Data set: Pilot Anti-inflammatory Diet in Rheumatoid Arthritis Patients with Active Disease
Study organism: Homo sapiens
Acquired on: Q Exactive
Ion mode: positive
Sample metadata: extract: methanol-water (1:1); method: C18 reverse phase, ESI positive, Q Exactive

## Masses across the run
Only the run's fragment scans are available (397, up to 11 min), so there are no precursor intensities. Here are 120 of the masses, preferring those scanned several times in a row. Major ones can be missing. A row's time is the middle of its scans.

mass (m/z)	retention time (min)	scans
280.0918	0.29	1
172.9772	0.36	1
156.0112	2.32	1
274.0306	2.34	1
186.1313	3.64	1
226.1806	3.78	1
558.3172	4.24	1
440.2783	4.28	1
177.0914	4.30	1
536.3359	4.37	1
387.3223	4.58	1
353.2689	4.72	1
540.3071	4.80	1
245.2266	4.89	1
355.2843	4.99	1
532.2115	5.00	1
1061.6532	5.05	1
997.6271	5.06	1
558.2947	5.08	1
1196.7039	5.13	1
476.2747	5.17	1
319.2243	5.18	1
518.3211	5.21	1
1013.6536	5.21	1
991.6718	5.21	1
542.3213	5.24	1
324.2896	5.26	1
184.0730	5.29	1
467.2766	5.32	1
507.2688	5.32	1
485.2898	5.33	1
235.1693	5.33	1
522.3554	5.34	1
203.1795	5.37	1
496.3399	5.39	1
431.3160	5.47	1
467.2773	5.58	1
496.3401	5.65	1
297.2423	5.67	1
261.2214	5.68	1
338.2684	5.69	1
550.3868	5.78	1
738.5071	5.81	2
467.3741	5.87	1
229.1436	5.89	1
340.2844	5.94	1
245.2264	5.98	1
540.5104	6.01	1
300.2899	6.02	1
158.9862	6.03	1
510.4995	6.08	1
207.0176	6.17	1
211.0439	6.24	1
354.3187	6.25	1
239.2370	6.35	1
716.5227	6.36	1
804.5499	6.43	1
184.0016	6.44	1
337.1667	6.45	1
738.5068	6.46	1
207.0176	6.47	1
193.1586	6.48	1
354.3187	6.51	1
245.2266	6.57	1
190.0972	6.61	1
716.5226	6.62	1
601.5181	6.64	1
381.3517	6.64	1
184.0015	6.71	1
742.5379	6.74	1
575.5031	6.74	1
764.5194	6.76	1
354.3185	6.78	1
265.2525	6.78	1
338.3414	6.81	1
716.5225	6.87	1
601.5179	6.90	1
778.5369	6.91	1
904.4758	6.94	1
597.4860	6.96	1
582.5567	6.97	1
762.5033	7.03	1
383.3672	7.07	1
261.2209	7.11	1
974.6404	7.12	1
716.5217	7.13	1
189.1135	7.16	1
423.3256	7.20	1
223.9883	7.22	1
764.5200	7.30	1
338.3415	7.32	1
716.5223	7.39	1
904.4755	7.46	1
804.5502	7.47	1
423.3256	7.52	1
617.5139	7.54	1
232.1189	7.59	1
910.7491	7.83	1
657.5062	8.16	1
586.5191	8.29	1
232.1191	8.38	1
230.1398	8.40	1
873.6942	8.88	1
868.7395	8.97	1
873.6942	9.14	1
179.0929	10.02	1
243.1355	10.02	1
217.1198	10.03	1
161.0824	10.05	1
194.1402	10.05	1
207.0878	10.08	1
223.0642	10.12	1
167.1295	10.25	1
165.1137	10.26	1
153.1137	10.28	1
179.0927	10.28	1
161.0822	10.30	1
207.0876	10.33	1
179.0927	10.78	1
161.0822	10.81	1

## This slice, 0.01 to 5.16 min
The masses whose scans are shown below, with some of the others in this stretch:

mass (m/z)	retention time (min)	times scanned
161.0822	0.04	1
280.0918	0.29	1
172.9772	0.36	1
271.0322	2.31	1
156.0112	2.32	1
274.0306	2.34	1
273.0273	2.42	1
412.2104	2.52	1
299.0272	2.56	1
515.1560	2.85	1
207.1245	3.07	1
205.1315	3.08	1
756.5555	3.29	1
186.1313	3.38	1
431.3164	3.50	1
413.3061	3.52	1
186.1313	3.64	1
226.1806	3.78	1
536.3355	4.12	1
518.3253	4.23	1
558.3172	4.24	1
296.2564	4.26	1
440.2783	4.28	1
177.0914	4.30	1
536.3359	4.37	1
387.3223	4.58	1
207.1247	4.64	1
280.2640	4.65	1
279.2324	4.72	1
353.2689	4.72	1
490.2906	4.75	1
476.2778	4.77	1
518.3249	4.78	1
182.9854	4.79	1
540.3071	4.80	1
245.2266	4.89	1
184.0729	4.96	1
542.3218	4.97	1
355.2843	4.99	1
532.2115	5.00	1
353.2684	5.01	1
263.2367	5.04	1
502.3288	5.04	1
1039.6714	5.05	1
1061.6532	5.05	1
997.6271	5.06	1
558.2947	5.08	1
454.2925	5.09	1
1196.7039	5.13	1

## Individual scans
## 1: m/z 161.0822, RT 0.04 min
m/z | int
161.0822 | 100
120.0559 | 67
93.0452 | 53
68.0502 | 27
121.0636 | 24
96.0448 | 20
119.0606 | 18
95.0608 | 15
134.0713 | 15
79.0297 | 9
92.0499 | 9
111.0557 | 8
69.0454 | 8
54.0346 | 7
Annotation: Ion formula C8H9N4+; adduct and structure open. Confidence 1.00.
Fragment ions: 161.0822 = precursor; 134.0713 = C7H8N3+ (HCN lost); 121.0636 = C6H7N3+•; 120.0559 = C6H6N3+ (C2H3N lost); 119.0606 = C7H7N2+ (CH2N2 lost); 95.0608 = C5H7N2+ (C3H2N2 lost); 93.0452 = C5H5N2+ (C3H4N2 lost); 92.0499 = C6H6N+ (C2H3N3 lost); 79.0297 = C4H3N2+ (C4H6N2 lost); 69.0454 = C3H5N2+ (C5H4N2 lost); 68.0502 = C4H6N+ (C4H3N3 lost); 54.0346 = C3H4N+

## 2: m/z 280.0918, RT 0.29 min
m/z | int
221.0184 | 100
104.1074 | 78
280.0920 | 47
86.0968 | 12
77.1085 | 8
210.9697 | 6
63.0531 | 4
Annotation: Best structure, with high confidence: Glycero-3-phosphocholine, C[N+](C)(C)CCOP(=O)([O-])OCC(O)CO (C8H20NO6P, [M+Na]+). Confidence 0.98. Class: Glycerophospholipids.
Possible structures for C8H20NO6P [M+Na]+ (probability): Glycero-3-phosphocholine, C[N+](C)(C)CCOP(=O)([O-])OCC(O)CO: 0.98; none of these: 0.02
Fragment ions: 280.0920 = precursor; 221.0184 = C5H11NaO6P+ from *CCOP(=O)([O-])OCC(O)CO; 104.1074 = C5H14NO+ choline; 86.0968 = C5H12N+

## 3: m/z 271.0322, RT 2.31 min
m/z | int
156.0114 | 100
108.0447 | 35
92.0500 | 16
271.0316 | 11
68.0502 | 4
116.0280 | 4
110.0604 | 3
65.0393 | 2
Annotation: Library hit: sulfamethizole; C9H10N4O2S2; [M+H]+; Cc1nnc(NS(=O)(=O)c2ccc(N)cc2)s1.
Fragment ions: 271.0316 = precursor; 156.0114 = C6H6NO2S+ from *S(=O)(=O)c1ccc(N)cc1; 116.0280 = C3H6N3S+; 110.0604 = C6H8NO+; 108.0447 = C6H6NO+; 92.0500 = C6H6N+ from *c1ccc(N)cc1

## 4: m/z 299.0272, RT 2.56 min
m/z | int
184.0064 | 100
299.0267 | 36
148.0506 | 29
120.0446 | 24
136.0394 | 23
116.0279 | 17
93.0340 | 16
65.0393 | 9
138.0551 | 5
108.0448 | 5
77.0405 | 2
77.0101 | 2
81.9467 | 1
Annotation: Likely formula C10H10N4O3S2 ([M+H]+, ion C10H11N4O3S2+). Confidence 1.00.
Possible structures for C10H10N4O3S2 [M+H]+ (probability): Cc1nnc(NS(=O)(=O)c2ccc(NC=O)cc2)s1 (in silico): 0.22; none of these: 0.78
Fragment ions: 299.0267 = precursor; 184.0064 = C7H6NO3S+; 148.0506 = C7H6N3O+; 138.0551 = C7H8NO2+; 136.0394 = C7H6NO2+; 120.0446 = C7H6NO+; 116.0279 = C3H6N3S+; 108.0448 = C6H6NO+; 93.0340 = C6H5O+; 65.0393 = C5H5+

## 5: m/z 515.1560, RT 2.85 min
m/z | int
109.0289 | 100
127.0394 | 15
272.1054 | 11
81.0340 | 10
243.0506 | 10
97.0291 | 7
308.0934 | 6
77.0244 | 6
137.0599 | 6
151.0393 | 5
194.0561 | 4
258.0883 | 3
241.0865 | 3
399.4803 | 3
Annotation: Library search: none. Candidate ion formulas, none certain: C27H23N4O7+ 0.16. By mass alone: 127.0394 C6H7O3+, 109.0289 C6H5O2+, 97.0291 C5H5O2+, 81.0340 C5H5O+.

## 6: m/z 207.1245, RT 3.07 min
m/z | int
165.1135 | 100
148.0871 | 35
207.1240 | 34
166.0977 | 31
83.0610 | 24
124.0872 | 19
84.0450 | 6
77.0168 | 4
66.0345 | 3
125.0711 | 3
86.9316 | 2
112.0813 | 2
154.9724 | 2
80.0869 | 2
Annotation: Ion formula C10H15N4O+; adduct and structure open. Confidence 0.95.
Fragment ions: 207.1240 = precursor; 166.0977 = C8H12N3O+ (C2H3N lost); 165.1135 = C8H13N4+ (C2H2O lost); 148.0871 = C8H10N3+ (C2H5NO lost); 124.0872 = C6H10N3+ (C4H5NO lost); 84.0450 = C4H6NO+; 83.0610 = C4H7N2+

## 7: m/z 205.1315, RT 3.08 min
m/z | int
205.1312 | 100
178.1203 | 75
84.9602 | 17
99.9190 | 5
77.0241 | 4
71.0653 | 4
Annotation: Tentative composition C10H18N2NaO+. A better scan would help confirm this. Confidence 0.90.
Fragment ions: 205.1312 = precursor; 178.1203 = C9H17NNaO+ (HCN lost)

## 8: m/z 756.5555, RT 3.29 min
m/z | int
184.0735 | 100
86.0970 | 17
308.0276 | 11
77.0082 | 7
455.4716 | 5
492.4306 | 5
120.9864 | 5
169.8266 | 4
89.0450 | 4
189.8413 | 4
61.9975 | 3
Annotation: Level 3: PC 34:3 | C42H78NO8P | [M+H]+.
Fragment ions: 184.0735 = C5H15NO4P+; 86.0970 = C5H12N+

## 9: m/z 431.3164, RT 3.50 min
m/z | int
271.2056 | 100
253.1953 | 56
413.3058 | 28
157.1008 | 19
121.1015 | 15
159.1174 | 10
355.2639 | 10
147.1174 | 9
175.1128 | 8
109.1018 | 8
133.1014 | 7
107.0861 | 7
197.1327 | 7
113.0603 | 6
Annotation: Ion formula C27H43O4+; adduct and structure open. Confidence 1.00. Class: Steroids and steroid derivatives.
Fragment ions: 413.3058 = C27H41O3+ (H2O lost); 355.2639 = C24H35O2+ (C3H8O2 lost); 271.2056 = C19H27O+; 253.1953 = C19H25+; 197.1327 = C15H17+; 175.1128 = C12H15O+; 159.1174 = C12H15+; 157.1008 = C12H13+; 147.1174 = C11H15+; 133.1014 = C10H13+; 121.1015 = C9H13+; 113.0603 = C6H9O2+; 109.1018 = C8H13+; 107.0861 = C8H11+

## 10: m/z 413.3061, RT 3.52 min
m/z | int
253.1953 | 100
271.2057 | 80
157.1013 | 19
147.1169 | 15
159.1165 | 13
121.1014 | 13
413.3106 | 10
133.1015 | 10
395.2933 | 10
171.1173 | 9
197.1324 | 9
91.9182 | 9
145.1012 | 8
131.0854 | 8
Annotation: Ion formula C27H41O3+; adduct and structure open. Confidence 0.99. Class: Steroids and steroid derivatives.
Fragment ions: 413.3106 = precursor; 271.2057 = C19H27O+; 253.1953 = C19H25+; 197.1324 = C15H17+; 171.1173 = C13H15+; 159.1165 = C12H15+; 157.1013 = C12H13+; 147.1169 = C11H15+; 145.1012 = C11H13+; 133.1015 = C10H13+; 131.0854 = C10H11+; 121.1014 = C9H13+

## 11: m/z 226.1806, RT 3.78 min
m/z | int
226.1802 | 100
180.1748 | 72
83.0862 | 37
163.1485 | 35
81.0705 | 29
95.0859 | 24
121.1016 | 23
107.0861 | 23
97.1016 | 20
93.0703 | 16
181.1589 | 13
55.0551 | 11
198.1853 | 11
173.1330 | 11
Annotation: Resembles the [M+H-H2O]+ spectrum of FA 13:1;O2 (m/z 227.1642); the precursor differs by +HN -O. (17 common, 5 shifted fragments) Ion formula C13H24NO2+. Most simply O replaced by NH (such as acid to amide), position undetermined. Treat the relationship as a lead only.
Fragment ions: 226.1802 = precursor; 181.1589 = C12H21O+ (CH3NO lost); 180.1748 = C12H22N+ (CH2O2 lost); 163.1485 = C12H19+ (CH5NO2 lost); 121.1016 = C9H13+; 107.0861 = C8H11+; 97.1016 = C7H13+; 95.0859 = C7H11+; 93.0703 = C7H9+; 83.0862 = C6H11+; 81.0705 = C6H9+; 55.0551 = C4H7+

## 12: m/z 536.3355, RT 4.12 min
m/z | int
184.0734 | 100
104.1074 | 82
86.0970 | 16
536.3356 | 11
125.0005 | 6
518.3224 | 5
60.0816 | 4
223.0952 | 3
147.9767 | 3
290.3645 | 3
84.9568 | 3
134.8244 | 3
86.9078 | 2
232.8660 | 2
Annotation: A weak lead: LPC 18:2;O, C26H50NO8P, [M+H]+. Confidence 0.95.
Fragment ions: 536.3356 = precursor; 184.0734 = C5H15NO4P+; 125.0005 = C2H6O4P+; 104.1074 = C5H14NO+; 86.0970 = C5H12N+; 60.0816 = C3H10N+

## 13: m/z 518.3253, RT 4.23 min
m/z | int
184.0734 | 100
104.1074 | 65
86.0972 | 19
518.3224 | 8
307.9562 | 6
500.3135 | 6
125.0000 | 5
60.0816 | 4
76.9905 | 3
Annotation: LPC 18:3, C26H48NO7P, [M+H]+; lysophosphatidylcholine by its class-specific fragments.
Fragment ions: 518.3224 = precursor; 500.3135 = C26H47NO6P+ (H2O lost); 184.0734 = C5H15NO4P+; 125.0000 = C2H6O4P+; 104.1074 = C5H14NO+; 86.0972 = C5H12N+

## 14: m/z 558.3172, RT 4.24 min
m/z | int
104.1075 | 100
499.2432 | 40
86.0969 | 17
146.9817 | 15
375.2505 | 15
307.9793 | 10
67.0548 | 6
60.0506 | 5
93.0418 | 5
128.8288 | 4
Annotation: Likely formula C26H50NO8P ([M+Na]+, ion C26H50NNaO8P+). Confidence 0.98. Class: Glycerophospholipids.
Fragment ions: 499.2432 = C23H41NaO8P+ (C3H9N lost); 375.2505 = C21H36NaO4+; 146.9817 = C2H5NaO4P+; 104.1075 = C5H14NO+; 86.0969 = C5H12N+; 67.0548 = C5H7+

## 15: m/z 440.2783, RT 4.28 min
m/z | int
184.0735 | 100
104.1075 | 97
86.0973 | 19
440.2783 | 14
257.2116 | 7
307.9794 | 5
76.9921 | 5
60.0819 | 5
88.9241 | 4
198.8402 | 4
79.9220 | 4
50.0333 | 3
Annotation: [M+H]+ of LPC 12:0, C20H42NO7P (rule-based lipid annotation).
Fragment ions: 440.2783 = precursor; 257.2116 = C15H29O3+; 184.0735 = C5H15NO4P+; 104.1075 = C5H14NO+; 86.0973 = C5H12N+; 60.0819 = C3H10N+

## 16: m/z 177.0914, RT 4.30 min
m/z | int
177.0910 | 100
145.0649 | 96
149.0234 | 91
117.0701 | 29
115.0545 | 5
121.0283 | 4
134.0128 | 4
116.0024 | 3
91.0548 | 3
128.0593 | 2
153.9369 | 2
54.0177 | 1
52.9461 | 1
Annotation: Ion formula C11H13O2+; adduct and structure open. Confidence 1.00.
Fragment ions: 177.0910 = precursor; 145.0649 = C10H9O+ (CH4O lost); 121.0283 = C7H5O2+ (C4H8 lost); 117.0701 = C9H9+ (C2H4O2 lost); 115.0545 = C9H7+ (C2H6O2 lost)

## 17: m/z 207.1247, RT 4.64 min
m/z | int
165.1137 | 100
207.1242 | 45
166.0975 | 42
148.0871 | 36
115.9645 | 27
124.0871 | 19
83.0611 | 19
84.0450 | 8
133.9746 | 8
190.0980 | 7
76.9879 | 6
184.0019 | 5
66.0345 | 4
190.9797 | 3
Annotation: Ion formula C10H15N4O+; adduct and structure open. Confidence 0.95.
Fragment ions: 207.1242 = precursor; 190.0980 = C10H12N3O+ (NH3 lost); 166.0975 = C8H12N3O+ (C2H3N lost); 165.1137 = C8H13N4+ (C2H2O lost); 148.0871 = C8H10N3+ (C2H5NO lost); 124.0871 = C6H10N3+ (C4H5NO lost); 84.0450 = C4H6NO+; 83.0611 = C4H7N2+

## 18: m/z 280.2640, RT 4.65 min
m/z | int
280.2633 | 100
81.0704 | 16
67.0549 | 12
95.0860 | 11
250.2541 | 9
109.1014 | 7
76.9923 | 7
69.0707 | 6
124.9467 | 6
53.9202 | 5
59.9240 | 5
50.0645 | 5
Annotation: A weak lead: FA 18:2 amide, C18H33NO, [M+H]+. Confidence 0.53.
Fragment ions: 280.2633 = precursor; 250.2541 = C17H32N+ (CH2O lost); 109.1014 = C8H13+; 95.0860 = C7H11+; 81.0704 = C6H9+; 69.0707 = C5H9+; 67.0549 = C5H7+

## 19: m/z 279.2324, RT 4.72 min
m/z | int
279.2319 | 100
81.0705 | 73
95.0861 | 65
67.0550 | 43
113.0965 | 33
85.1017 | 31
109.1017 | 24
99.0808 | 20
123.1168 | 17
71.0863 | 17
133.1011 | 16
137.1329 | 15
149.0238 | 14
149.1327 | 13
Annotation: Ion formula C18H31O2+; adduct and structure open. Confidence 1.00.
Fragment ions: 279.2319 = precursor; 149.1327 = C11H17+; 137.1329 = C10H17+; 133.1011 = C10H13+; 123.1168 = C9H15+; 113.0965 = C7H13O+; 109.1017 = C8H13+; 99.0808 = C6H11O+; 95.0861 = C7H11+; 85.1017 = C6H13+; 81.0705 = C6H9+; 71.0863 = C5H11+; 67.0550 = C5H7+

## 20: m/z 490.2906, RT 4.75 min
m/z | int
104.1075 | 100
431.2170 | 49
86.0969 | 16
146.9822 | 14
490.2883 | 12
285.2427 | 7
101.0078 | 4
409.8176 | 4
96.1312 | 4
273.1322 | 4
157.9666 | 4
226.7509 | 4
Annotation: C22H46NO7P, seen as [M+Na]+: LPC 14:0. The spectrum gives chain length, not branching or attachment site.
Fragment ions: 490.2883 = precursor; 431.2170 = C19H37NaO7P+ (C3H9N lost); 285.2427 = C17H33O3+; 146.9822 = C2H5NaO4P+; 104.1075 = C5H14NO+; 86.0969 = C5H12N+

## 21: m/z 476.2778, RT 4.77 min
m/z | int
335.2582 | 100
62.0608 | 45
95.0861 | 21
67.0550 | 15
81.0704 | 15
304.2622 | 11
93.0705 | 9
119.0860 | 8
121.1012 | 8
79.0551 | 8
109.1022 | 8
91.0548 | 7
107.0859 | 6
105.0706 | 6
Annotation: Lipid: LPE 18:3 (C23H42NO7P, [M+H]+).
Fragment ions: 335.2582 = C21H35O3+; 121.1012 = C9H13+; 119.0860 = C9H11+; 109.1022 = C8H13+; 107.0859 = C8H11+; 105.0706 = C8H9+; 95.0861 = C7H11+; 93.0705 = C7H9+; 91.0548 = C7H7+; 81.0704 = C6H9+; 79.0551 = C6H7+; 67.0550 = C5H7+; 62.0608 = C2H8NO+

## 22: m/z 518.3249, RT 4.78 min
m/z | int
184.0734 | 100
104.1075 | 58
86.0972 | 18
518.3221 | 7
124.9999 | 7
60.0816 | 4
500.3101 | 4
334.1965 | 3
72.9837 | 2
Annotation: [M+H]+ of LPC 18:3, C26H48NO7P (rule-based lipid annotation). Double-bond position and branching are not determined.
Fragment ions: 518.3221 = precursor; 184.0734 = C5H15NO4P+; 124.9999 = C2H6O4P+; 104.1075 = C5H14NO+; 86.0972 = C5H12N+; 60.0816 = C3H10N+

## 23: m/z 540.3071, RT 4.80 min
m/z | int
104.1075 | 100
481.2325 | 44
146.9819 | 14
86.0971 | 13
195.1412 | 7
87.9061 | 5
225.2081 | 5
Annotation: Appears at about the same time as scan 22, and together they fit one molecule, C26H48NO7P, as [M+H]+ there and [M+Na]+ here. That would make the ion C26H48NNaO7P+.
Fragment ions: 481.2325 = C23H39NaO7P+ (C3H9N lost); 146.9819 = C2H5NaO4P+; 104.1075 = C5H14NO+; 86.0971 = C5H12N+

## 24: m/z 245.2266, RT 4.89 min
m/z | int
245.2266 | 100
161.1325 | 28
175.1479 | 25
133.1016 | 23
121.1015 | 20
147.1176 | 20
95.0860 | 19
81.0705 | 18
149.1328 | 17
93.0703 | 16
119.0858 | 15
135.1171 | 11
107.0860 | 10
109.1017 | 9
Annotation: Ion formula C18H29+; adduct and structure open. Confidence 1.00.
Possible structures for C18H30O [M+H-H2O]+ (probability): octadeca-7,9,12,15-tetraen-6-ol, CCC=CCC=CCC=CC=CC(O)CCCCC: 0.44; octadeca-3,6,10,12-tetraen-9-ol, CCC=CCC=CCC(O)C=CC=CCCCCC: 0.06; octadeca-4,6,9,12-tetraen-3-ol, CCCCCC=CCC=CCC=CC=CC(O)CC: 0.04; none of these: 0.46
Fragment ions: 245.2266 = precursor; 175.1479 = C13H19+ (C5H10 lost); 161.1325 = C12H17+ (C6H12 lost); 149.1328 = C11H17+ (C7H12 lost); 147.1176 = C11H15+ (C7H14 lost); 135.1171 = C10H15+; 133.1016 = C10H13+; 121.1015 = C9H13+; 119.0858 = C9H11+; 109.1017 = C8H13+; 107.0860 = C8H11+; 95.0860 = C7H11+; 93.0703 = C7H9+; 81.0705 = C6H9+

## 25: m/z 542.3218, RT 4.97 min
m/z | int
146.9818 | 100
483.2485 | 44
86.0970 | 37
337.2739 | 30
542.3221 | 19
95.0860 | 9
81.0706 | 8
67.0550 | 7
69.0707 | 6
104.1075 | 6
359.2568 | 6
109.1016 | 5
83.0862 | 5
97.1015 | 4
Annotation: Likely formula C26H50NO7P ([M+Na]+, ion C26H50NNaO7P+). Confidence 0.97.
Fragment ions: 542.3221 = precursor; 483.2485 = C23H41NaO7P+ (C3H9N lost); 359.2568 = C21H36NaO3+; 337.2739 = C21H37O3+; 146.9818 = C2H5NaO4P+; 109.1016 = C8H13+; 104.1075 = C5H14NO+; 95.0860 = C7H11+; 86.0970 = C5H12N+; 83.0862 = C6H11+; 81.0706 = C6H9+; 69.0707 = C5H9+; 67.0550 = C5H7+

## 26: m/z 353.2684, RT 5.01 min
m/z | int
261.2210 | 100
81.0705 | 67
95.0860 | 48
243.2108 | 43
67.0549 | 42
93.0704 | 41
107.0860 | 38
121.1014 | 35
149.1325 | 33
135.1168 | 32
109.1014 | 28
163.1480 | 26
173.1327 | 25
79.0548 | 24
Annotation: Ion formula C21H37O4+; adduct and structure open. Confidence 1.00.
Fragment ions: 243.2108 = C18H27+; 173.1327 = C13H17+; 163.1480 = C12H19+; 149.1325 = C11H17+; 135.1168 = C10H15+; 121.1014 = C9H13+; 109.1014 = C8H13+; 107.0860 = C8H11+; 95.0860 = C7H11+; 93.0704 = C7H9+; 81.0705 = C6H9+; 79.0548 = C6H7+; 67.0549 = C5H7+

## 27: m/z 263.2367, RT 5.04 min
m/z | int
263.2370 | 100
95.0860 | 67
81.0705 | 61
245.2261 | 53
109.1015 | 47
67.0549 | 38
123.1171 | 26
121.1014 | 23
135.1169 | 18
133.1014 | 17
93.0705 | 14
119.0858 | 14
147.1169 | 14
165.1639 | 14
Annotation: Ion formula C18H31O+; adduct and structure open. Confidence 1.00.
Fragment ions: 263.2370 = precursor; 165.1639 = C12H21+ (C6H10O lost); 147.1169 = C11H15+; 135.1169 = C10H15+; 133.1014 = C10H13+; 123.1171 = C9H15+; 121.1014 = C9H13+; 119.0858 = C9H11+; 109.1015 = C8H13+; 95.0860 = C7H11+; 93.0705 = C7H9+; 81.0705 = C6H9+; 67.0549 = C5H7+

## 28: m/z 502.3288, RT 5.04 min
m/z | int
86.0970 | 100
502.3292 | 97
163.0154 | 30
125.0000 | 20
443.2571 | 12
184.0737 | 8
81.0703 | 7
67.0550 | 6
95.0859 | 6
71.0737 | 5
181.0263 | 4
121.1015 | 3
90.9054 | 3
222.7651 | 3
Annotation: Likely formula C26H48NO6P ([M+H]+, ion C26H49NO6P+). Confidence 0.72.
Fragment ions: 502.3292 = precursor; 443.2571 = C23H40O6P+ (C3H9N lost); 184.0737 = C5H15NO4P+; 181.0263 = C5H10O5P+; 163.0154 = C5H8O4P+; 125.0000 = C2H6O4P+; 95.0859 = C7H11+; 86.0970 = C5H12N+; 81.0703 = C6H9+; 67.0550 = C5H7+

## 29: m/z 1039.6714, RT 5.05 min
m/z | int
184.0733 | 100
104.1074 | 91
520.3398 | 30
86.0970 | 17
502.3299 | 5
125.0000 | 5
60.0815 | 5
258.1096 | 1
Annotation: Comes out with scan 25, and together they fit one molecule, C26H50NO7P, as [M+Na]+ there and [2M+H]+ here. So this ion is probably C52H101N2O14P2+.
Fragment ions: 502.3299 = C26H49NO6P+; 184.0733 = C5H15NO4P+; 125.0000 = C2H6O4P+; 104.1074 = C5H14NO+; 86.0970 = C5H12N+; 60.0815 = C3H10N+

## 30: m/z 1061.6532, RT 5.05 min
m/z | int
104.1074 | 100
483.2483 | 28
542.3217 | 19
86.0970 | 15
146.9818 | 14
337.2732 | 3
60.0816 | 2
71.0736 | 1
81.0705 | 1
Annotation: Tentative composition C52H100N2NaO14P2+. Confidence 0.62.
Fragment ions: 146.9818 = C2H5NaO4P+; 104.1074 = C5H14NO+; 86.0970 = C5H12N+

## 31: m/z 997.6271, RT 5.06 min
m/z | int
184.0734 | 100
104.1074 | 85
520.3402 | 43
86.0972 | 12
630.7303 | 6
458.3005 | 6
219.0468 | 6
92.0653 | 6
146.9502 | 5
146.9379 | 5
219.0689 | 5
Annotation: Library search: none. Formula: undetermined. By mass alone: 104.1074 C5H14NO+, 86.0972 C5H12N+.

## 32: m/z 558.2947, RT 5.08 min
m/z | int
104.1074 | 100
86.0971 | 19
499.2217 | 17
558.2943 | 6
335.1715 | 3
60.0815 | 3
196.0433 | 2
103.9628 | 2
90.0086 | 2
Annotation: A weak lead: LPC 18:2, C26H50NO7P, [M+K]+. Confidence 0.58.
Fragment ions: 558.2943 = precursor; 104.1074 = C5H14NO+; 86.0971 = C5H12N+

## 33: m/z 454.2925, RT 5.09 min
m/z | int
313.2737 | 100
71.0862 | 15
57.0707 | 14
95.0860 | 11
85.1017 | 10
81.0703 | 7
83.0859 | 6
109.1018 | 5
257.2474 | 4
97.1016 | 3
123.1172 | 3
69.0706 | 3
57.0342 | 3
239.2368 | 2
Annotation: [M+H]+ of LPE 16:0, C21H44NO7P (rule-based lipid annotation).
Fragment ions: 313.2737 = C19H37O3+; 109.1018 = C8H13+; 95.0860 = C7H11+; 85.1017 = C6H13+; 83.0859 = C6H11+; 81.0703 = C6H9+; 71.0862 = C5H11+; 57.0707 = C4H9+

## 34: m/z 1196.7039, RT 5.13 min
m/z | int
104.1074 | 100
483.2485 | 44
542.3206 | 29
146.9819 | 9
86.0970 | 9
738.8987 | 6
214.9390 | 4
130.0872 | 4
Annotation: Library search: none. Formula: undetermined. By mass alone: 104.1074 C5H14NO+, 86.0970 C5H12N+.

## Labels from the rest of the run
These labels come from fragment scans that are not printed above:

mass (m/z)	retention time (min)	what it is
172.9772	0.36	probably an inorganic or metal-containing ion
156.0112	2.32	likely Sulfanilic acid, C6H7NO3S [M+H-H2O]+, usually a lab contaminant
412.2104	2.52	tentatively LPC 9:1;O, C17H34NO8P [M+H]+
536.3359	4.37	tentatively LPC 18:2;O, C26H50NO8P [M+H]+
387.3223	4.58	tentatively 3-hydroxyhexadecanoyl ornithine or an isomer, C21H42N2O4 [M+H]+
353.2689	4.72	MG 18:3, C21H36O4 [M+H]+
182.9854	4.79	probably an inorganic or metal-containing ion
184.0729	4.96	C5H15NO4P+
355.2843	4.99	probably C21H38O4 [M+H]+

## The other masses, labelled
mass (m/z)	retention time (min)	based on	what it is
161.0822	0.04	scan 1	C8H9N4+
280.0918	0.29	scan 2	Glycero-3-phosphocholine, C8H20NO6P [M+Na]+
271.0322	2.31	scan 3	putatively sulfamethizole, C9H10N4O2S2 [M+H]+, often an added standard
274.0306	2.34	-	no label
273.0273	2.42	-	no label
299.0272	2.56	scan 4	probably C10H10N4O3S2 [M+H]+
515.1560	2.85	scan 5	no label
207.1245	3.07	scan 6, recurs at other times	C10H15N4O+ (perhaps background, or a peak's tail)
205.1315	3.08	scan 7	tentatively C10H18N2NaO+
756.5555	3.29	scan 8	PC 34:3, C42H78NO8P [M+H]+
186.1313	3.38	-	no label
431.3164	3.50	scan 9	C27H43O4+
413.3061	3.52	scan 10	C27H41O3+
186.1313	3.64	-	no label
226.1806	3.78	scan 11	C13H24NO2+
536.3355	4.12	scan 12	tentatively LPC 18:2;O, C26H50NO8P [M+H]+
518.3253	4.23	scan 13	LPC 18:3, C26H48NO7P [M+H]+
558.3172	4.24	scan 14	probably C26H50NO8P [M+Na]+
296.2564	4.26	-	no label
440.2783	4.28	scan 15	LPC 12:0, C20H42NO7P [M+H]+
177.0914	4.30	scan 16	C11H13O2+
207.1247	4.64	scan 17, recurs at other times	C10H15N4O+ (perhaps background, or a peak's tail)
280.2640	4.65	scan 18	tentatively FA 18:2 amide, C18H33NO [M+H]+
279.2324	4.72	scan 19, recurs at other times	C18H31O2+ (perhaps background, or a peak's tail)
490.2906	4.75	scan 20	putatively LPC 14:0, C22H46NO7P [M+Na]+
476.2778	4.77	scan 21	LPE 18:3, C23H42NO7P [M+H]+
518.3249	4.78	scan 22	LPC 18:3, C26H48NO7P [M+H]+
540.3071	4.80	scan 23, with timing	probably [M+Na]+ of the molecule that gives 518.3249 (LPC 18:3)
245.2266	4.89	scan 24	C18H29+
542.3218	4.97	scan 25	probably C26H50NO7P [M+Na]+
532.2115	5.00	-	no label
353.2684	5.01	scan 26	C21H37O4+
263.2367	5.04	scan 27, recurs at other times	C18H31O+ (perhaps background, or a peak's tail)
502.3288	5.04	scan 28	probably C26H48NO6P [M+H]+
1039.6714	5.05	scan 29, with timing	probably [2M+H]+ of the molecule that gives 558.2947 (tentatively LPC 18:2)
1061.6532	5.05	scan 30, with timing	probably [2M+Na]+ of the molecule that gives 558.2947 (tentatively LPC 18:2)
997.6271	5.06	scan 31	no label
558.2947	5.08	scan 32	tentatively LPC 18:2, C26H50NO7P [M+K]+
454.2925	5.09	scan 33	LPE 16:0, C21H44NO7P [M+H]+
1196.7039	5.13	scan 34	no label

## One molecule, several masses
- At 4.78 min, 2 masses probably come from one molecule, LPC 18:3 (C26H48NO7P): 518.3249 [M+H]+ and 540.3071 [M+Na]+.
- At 5.08 min, 3 masses probably come from one molecule, tentatively LPC 18:2 (C26H50NO7P): 558.2947 [M+K]+, 1039.6714 [2M+H]+ and 1061.6532 [2M+Na]+.